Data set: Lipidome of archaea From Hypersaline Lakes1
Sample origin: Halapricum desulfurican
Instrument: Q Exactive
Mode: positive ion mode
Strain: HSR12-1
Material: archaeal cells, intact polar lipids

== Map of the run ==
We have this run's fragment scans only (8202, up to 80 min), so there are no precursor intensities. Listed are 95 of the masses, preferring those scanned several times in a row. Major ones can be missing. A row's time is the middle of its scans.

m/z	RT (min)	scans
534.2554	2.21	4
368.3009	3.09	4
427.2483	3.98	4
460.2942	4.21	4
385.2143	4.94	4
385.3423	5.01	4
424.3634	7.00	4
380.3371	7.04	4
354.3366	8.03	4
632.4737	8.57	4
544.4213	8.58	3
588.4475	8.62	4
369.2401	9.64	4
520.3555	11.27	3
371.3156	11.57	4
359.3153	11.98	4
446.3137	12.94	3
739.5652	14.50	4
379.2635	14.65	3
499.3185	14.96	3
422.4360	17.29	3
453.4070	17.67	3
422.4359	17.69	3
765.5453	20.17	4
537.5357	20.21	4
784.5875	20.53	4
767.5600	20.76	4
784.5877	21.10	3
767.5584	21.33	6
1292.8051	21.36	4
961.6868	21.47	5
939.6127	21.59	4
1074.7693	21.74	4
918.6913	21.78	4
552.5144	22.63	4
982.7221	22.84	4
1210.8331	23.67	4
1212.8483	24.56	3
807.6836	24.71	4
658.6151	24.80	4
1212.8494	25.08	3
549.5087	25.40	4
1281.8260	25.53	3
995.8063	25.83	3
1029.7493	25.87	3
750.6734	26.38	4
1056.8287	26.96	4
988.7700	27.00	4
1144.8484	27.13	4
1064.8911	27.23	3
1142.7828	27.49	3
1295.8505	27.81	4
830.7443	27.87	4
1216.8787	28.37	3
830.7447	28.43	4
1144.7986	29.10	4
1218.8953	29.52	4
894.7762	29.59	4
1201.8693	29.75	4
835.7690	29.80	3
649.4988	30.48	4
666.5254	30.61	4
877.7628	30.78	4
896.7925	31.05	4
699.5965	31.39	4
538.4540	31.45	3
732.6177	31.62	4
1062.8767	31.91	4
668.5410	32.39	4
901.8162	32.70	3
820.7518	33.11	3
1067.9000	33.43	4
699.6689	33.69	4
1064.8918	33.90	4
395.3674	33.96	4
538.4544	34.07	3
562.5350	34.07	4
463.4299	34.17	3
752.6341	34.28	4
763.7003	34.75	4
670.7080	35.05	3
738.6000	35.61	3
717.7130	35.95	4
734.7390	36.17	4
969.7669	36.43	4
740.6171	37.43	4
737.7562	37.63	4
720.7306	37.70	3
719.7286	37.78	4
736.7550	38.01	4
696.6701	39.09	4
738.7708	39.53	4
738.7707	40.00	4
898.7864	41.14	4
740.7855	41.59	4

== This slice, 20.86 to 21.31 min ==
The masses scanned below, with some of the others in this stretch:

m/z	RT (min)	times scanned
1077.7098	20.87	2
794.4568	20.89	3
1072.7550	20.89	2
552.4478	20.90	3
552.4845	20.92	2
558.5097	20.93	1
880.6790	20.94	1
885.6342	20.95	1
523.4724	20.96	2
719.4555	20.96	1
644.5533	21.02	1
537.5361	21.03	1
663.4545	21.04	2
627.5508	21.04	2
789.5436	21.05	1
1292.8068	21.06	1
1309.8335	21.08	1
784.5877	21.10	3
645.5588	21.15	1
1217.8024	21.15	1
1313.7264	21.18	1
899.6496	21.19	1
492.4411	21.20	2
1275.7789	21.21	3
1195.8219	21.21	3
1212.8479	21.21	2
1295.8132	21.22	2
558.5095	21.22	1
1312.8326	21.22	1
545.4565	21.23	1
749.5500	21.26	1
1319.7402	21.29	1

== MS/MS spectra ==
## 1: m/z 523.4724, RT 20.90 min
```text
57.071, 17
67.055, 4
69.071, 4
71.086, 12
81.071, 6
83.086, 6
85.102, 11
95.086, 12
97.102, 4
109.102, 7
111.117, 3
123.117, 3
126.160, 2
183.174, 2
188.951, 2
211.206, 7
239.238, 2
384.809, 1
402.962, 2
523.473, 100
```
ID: C33H63O4+; most likely C33H64O5 as [M+H-H2O]+. No structure assigned. (p = 0.94).
Annotated peaks:
57.071 = C4H9+
67.055 = C5H7+
69.071 = C5H9+
71.086 = C5H11+
81.071 = C6H9+
83.086 = C6H11+
85.102 = C6H13+
95.086 = C7H11+
97.102 = C7H13+
109.102 = C8H13+
111.117 = C8H15+
123.117 = C9H15+
211.206 = C14H27O+
239.238 = C16H31O+
523.473 = C33H63O4+ precursor

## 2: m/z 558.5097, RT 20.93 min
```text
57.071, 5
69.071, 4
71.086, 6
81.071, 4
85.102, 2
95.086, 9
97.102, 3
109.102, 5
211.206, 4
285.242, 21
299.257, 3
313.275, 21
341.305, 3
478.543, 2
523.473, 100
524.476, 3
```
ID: Elutes with scan 1, and together they fit one molecule, C33H64O5, as [M+H-H2O]+ there and [M+NH4]+ here. [M+NH4]+ of DG 14:0_16:0, C33H64O5 (rule-based lipid annotation).
Annotated peaks:
57.071 = C4H9+
71.086 = C5H11+
95.086 = C7H11+
109.102 = C8H13+
313.275 = C19H37O3+

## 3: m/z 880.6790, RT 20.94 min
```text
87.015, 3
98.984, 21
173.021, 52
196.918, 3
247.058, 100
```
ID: Tentative composition C51H95NO8P+. (p = 0.81).
Annotated peaks:
98.984 = H4O4P+
173.021 = C3H10O6P+
247.058 = C6H16O8P+

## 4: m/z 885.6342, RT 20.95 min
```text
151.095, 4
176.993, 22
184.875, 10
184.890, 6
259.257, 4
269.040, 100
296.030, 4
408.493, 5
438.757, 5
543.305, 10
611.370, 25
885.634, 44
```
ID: Tentative composition C51H91NaO8P+. Another ion of the same compound would help confirm this.

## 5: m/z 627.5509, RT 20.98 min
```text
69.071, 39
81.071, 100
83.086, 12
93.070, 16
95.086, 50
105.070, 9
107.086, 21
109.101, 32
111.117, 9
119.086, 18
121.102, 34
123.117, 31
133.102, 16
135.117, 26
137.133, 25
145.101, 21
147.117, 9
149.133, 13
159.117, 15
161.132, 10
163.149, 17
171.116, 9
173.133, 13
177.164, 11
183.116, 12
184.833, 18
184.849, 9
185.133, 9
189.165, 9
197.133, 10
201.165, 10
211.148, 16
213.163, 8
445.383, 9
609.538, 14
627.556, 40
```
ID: Formula candidates: C45H71O+, score 0.74. If C45H71O+: peaks explained: 211.148 C16H19+, 201.165 C15H21+, 197.133 C15H17+, 189.165 C14H21+, 185.133 C14H17+, 177.164 C13H21+, 173.133 C13H17+, 163.149 C12H19+, 161.132 C12H17+, 159.117 C12H15+, 149.133 C11H17+, 147.117 C11H15+, 145.101 C11H13+, 137.133 C10H17+, 135.117 C10H15+, 133.102 C10H13+, 123.117 C9H15+, 121.102 C9H13+, 119.086 C9H11+, 111.117 C8H15+, 109.101 C8H13+, 107.086 C8H11+, 105.070 C8H9+, 95.086 C7H11+, 93.070 C7H9+, 83.086 C6H11+, 81.071 C6H9+, 69.071 C5H9+.

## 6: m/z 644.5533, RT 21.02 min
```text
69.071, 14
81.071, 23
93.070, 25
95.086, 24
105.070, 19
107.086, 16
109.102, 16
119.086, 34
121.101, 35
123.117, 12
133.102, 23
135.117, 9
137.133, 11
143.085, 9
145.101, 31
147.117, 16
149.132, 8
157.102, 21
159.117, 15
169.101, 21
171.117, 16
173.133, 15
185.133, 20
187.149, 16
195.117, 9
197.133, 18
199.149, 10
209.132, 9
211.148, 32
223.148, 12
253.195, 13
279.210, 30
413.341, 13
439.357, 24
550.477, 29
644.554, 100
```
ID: Fragments with one fitting formula: 171.117 C13H15+, 159.117 C12H15+, 157.102 C12H13+, 147.117 C11H15+, 145.101 C11H13+, 135.117 C10H15+, 133.102 C10H13+, 123.117 C9H15+, 121.101 C9H13+, 119.086 C9H11+, 109.102 C8H13+, 107.086 C8H11+, 105.070 C8H9+, 95.086 C7H11+, 93.070 C7H9+, 81.071 C6H9+, 69.071 C5H9+.

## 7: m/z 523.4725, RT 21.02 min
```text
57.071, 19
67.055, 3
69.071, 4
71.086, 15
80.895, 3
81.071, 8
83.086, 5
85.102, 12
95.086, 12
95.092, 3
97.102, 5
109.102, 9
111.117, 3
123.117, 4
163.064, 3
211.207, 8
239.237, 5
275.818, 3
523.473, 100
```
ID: Appears at about the same time as scan 2, and the two masses fit one molecule, C33H64O5, as [M+NH4]+ there and [M+H-H2O]+ here. The ion is then C33H63O4+.
Annotated peaks:
57.071 = C4H9+
67.055 = C5H7+
69.071 = C5H9+
71.086 = C5H11+
81.071 = C6H9+
83.086 = C6H11+
85.102 = C6H13+
95.086 = C7H11+
97.102 = C7H13+
109.102 = C8H13+
111.117 = C8H15+
123.117 = C9H15+
211.207 = C14H27O+
523.473 = C33H63O4+ precursor

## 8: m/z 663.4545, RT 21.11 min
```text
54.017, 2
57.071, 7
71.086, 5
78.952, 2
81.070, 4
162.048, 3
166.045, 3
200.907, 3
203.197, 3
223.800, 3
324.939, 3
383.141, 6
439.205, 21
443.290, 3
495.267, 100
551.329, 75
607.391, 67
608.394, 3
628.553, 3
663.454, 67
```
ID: Likely Tris(2,4-di-tert-butylphenyl)phosphate, CC(C)(C)c1ccc(OP(=O)(Oc2ccc(C(C)(C)C)cc2C(C)(C)C)Oc2ccc(C(C)(C)C)cc2C(C)(C)C)c(C(C)(C)C)c1 (C42H63O4P, [M+H]+).

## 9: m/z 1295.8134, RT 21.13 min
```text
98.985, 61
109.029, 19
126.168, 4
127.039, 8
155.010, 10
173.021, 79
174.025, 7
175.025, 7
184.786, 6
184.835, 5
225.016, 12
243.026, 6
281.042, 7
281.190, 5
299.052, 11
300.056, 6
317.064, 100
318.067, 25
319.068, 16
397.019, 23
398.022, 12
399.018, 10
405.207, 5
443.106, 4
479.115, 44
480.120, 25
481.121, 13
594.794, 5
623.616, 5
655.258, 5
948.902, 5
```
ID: Fragments with one fitting formula: 127.039 C6H7O3+, 109.029 C6H5O2+.

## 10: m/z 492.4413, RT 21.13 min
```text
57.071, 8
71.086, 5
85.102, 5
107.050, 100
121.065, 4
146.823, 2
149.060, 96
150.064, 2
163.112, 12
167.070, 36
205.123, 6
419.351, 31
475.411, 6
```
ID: Tentatively octadecyl 3-(3-tert-butyl-4-hydroxyphenyl)propanoate, CCCCCCCCCCCCCCCCCCOC(=O)CCc1ccc(O)c(C(C)(C)C)c1 or a related isomer (C31H54O3, [M+NH4]+). (p = 0.52).
Annotated peaks:
57.071 = C4H9+
71.086 = C5H11+
85.102 = C6H13+
107.050 = C7H7O+
149.060 = C9H9O2+
163.112 = C11H15O+
167.070 = C9H11O3+
205.123 = C13H17O2+
Ranked candidates for C31H54O3 [M+NH4]+:
octadecyl 3-(3-tert-butyl-4-hydroxyphenyl)propanoate, CCCCCCCCCCCCCCCCCCOC(=O)CCc1ccc(O)c(C(C)(C)C)c1: 41%
tetradecyl 3-(3,5-ditert-butyl-4-hydroxyphenyl)propanoate, CCCCCCCCCCCCCCOC(=O)CCc1cc(C(C)(C)C)c(O)c(C(C)(C)C)c1: 4%
not listed: 55%

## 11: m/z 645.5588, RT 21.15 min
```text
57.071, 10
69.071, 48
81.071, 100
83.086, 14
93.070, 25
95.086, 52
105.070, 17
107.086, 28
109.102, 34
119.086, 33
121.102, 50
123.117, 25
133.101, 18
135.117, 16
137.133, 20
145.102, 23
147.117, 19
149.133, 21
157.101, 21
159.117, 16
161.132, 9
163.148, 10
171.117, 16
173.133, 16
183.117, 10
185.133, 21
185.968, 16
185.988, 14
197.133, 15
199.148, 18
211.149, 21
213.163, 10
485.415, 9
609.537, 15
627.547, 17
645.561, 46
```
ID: Formula candidates: C38H78O5P+, score 0.58; C43H74NaO2+, score 0.09. The first would be C38H77O5P as [M+H]+. If C38H78O5P+: fragments: 485.415 C29H58O3P+, 211.149 C16H19+, 199.148 C15H19+, 197.133 C15H17+, 185.133 C14H17+, 183.117 C14H15+, 173.133 C13H17+, 171.117 C13H15+, 163.148 C12H19+, 161.132 C12H17+, 159.117 C12H15+, 157.101 C12H13+, 149.133 C11H17+, 147.117 C11H15+, 145.102 C11H13+, 137.133 C10H17+, 135.117 C10H15+, 133.101 C10H13+, 123.117 C9H15+, 121.102 C9H13+, 119.086 C9H11+, 109.102 C8H13+, 107.086 C8H11+, 105.070 C8H9+, 95.086 C7H11+, 93.070 C7H9+, 83.086 C6H11+, 81.071 C6H9+, 69.071 C5H9+, 57.071 C4H9+.

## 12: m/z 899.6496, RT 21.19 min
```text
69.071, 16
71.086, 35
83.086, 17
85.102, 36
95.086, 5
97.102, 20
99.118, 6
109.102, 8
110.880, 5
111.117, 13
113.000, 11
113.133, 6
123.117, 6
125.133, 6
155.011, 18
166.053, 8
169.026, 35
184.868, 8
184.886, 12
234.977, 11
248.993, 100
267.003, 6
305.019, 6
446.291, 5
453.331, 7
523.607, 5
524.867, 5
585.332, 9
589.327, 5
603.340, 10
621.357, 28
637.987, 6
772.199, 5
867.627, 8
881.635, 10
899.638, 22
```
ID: Fragments with one fitting formula: 125.133 C9H17+, 113.133 C8H17+, 111.117 C8H15+, 109.102 C8H13+, 99.118 C7H15+, 97.102 C7H13+, 95.086 C7H11+, 85.102 C6H13+, 83.086 C6H11+, 71.086 C5H11+, 69.071 C5H9+.

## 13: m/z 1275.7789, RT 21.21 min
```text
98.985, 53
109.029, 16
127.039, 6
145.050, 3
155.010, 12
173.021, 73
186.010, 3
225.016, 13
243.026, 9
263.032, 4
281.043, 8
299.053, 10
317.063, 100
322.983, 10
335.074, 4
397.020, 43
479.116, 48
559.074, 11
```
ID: Fragments with one fitting formula: 127.039 C6H7O3+, 109.029 C6H5O2+.

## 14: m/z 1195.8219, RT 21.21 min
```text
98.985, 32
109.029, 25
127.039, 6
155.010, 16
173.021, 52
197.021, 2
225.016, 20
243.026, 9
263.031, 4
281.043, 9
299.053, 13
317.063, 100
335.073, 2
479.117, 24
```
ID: Fragments with one fitting formula: 127.039 C6H7O3+, 109.029 C6H5O2+.

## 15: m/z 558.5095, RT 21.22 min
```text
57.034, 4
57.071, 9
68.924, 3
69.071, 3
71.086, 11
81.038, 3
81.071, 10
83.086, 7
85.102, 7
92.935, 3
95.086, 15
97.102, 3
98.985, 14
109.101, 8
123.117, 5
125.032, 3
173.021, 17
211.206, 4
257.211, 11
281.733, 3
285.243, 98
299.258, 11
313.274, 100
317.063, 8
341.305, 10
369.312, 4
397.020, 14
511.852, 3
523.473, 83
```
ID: Fragments are those of a diacylglycerol. Mass fits DG 14:0_16:0, C33H64O5, as [M+NH4]+.
Annotated peaks:
57.034 = C3H5O+
57.071 = C4H9+
71.086 = C5H11+
81.071 = C6H9+
83.086 = C6H11+
85.102 = C6H13+
95.086 = C7H11+
109.101 = C8H13+
123.117 = C9H15+
257.211 = C15H29O3+

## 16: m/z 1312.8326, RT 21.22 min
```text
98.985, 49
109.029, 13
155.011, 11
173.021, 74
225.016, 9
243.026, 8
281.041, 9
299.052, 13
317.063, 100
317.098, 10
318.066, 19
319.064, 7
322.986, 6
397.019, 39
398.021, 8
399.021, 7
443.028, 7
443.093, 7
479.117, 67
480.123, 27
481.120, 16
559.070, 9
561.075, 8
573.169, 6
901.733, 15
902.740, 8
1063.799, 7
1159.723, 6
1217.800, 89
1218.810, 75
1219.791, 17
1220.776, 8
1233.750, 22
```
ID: Tentative composition C67H114N11O13S+. (p = 0.79).
Annotated peaks:
109.029 = C6H5O2+
299.052 = C11H11N2O8+
1159.723 = C58H99N10O12S+ loss of C9H15NO
1233.750 = C65H103N9O12S+•

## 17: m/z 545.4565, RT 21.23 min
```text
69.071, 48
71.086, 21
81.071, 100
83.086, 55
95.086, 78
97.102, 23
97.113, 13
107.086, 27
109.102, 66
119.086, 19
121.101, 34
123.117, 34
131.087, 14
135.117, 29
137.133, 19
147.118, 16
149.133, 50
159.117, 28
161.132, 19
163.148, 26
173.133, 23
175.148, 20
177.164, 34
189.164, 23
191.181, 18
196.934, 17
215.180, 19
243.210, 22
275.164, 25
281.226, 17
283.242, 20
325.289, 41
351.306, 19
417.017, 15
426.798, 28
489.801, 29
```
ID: Tentative composition C33H62NaO4+. Another ion of the same compound would help confirm this. (p = 0.59).
Annotated peaks:
69.071 = C5H9+
71.086 = C5H11+
81.071 = C6H9+
83.086 = C6H11+
95.086 = C7H11+
97.102 = C7H13+
107.086 = C8H11+
109.102 = C8H13+
119.086 = C9H11+
121.101 = C9H13+
123.117 = C9H15+
131.087 = C10H11+
135.117 = C10H15+
137.133 = C10H17+
147.118 = C11H15+
149.133 = C11H17+
159.117 = C12H15+
161.132 = C12H17+
163.148 = C12H19+
173.133 = C13H17+
175.148 = C13H19+
177.164 = C13H21+
189.164 = C14H21+
191.181 = C14H23+
215.180 = C16H23+
275.164 = C15H24NaO3+

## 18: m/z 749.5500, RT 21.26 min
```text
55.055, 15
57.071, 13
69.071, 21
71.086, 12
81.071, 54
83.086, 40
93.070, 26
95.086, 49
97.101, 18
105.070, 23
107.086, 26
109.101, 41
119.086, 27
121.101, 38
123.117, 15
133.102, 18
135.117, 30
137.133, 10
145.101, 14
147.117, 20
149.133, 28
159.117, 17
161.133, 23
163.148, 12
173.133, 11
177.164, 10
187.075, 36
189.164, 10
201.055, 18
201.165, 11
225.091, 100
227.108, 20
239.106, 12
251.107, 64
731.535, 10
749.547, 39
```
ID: Tentative composition C51H73O4+. Another ion of the same compound would help confirm this. (p = 0.70).
Annotated peaks:
55.055 = C4H7+
57.071 = C4H9+
69.071 = C5H9+
71.086 = C5H11+
81.071 = C6H9+
83.086 = C6H11+
93.070 = C7H9+
95.086 = C7H11+
97.101 = C7H13+
105.070 = C8H9+
107.086 = C8H11+
109.101 = C8H13+
119.086 = C9H11+
121.101 = C9H13+
123.117 = C9H15+
133.102 = C10H13+
135.117 = C10H15+
137.133 = C10H17+
145.101 = C11H13+
147.117 = C11H15+
149.133 = C11H17+
159.117 = C12H15+
161.133 = C12H17+
163.148 = C12H19+
173.133 = C13H17+
187.075 = C12H11O2+
189.164 = C14H21+
201.055 = C12H9O3+
201.165 = C15H21+
227.108 = C15H15O2+
749.547 = C51H73O4+ precursor

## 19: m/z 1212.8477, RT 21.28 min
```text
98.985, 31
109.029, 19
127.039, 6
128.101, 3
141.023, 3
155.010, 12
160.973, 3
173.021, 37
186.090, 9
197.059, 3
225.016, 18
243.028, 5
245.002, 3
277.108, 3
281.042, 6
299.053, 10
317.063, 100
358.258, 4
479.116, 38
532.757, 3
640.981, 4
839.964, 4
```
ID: Fragments with one fitting formula: 127.039 C6H7O3+, 109.029 C6H5O2+.

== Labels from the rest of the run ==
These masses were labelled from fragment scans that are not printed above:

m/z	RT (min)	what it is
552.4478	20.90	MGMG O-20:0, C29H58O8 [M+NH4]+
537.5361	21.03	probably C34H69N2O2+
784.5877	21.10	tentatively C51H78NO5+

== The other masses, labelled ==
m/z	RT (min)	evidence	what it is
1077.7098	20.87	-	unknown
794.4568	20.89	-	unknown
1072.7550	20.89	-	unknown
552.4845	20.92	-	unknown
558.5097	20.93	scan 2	DG 14:0_16:0, C33H64O5 [M+NH4]+
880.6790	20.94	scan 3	tentatively C51H95NO8P+
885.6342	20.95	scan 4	tentatively C51H91NaO8P+
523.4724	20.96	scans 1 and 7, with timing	probably [M+H-H2O]+ of the molecule that gives 558.5097 (DG 14:0_16:0)
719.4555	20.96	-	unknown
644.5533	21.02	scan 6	unknown
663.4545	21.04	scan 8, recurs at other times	likely Tris(2,4-di-tert-butylphenyl)phosphate, C42H63O4P [M+H]+, usually a lab contaminant (perhaps background, or a peak's tail)
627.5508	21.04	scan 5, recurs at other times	unknown (perhaps background, or a peak's tail)
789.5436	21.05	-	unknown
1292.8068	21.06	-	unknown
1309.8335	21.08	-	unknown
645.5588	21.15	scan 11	unknown
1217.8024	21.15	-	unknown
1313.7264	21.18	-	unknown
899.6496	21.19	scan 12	unknown
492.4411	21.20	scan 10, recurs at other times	tentatively octadecyl 3-(3-tert-butyl-4-hydroxyphenyl)propanoate or an isomer, C31H54O3 [M+NH4]+, usually a lab contaminant (perhaps background, or a peak's tail)
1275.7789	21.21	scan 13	unknown
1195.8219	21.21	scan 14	unknown
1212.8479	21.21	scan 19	unknown
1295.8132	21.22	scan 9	unknown
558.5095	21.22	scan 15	DG 14:0_16:0, C33H64O5 [M+NH4]+
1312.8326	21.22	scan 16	tentatively C67H114N11O13S+
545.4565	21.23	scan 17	tentatively C33H62NaO4+
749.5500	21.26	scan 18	tentatively C51H73O4+
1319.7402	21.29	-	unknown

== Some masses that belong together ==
- At 20.93 min, 2 masses probably come from one molecule, DG 14:0_16:0 (C33H64O5): 558.5097 [M+NH4]+ and 523.4724 [M+H-H2O]+.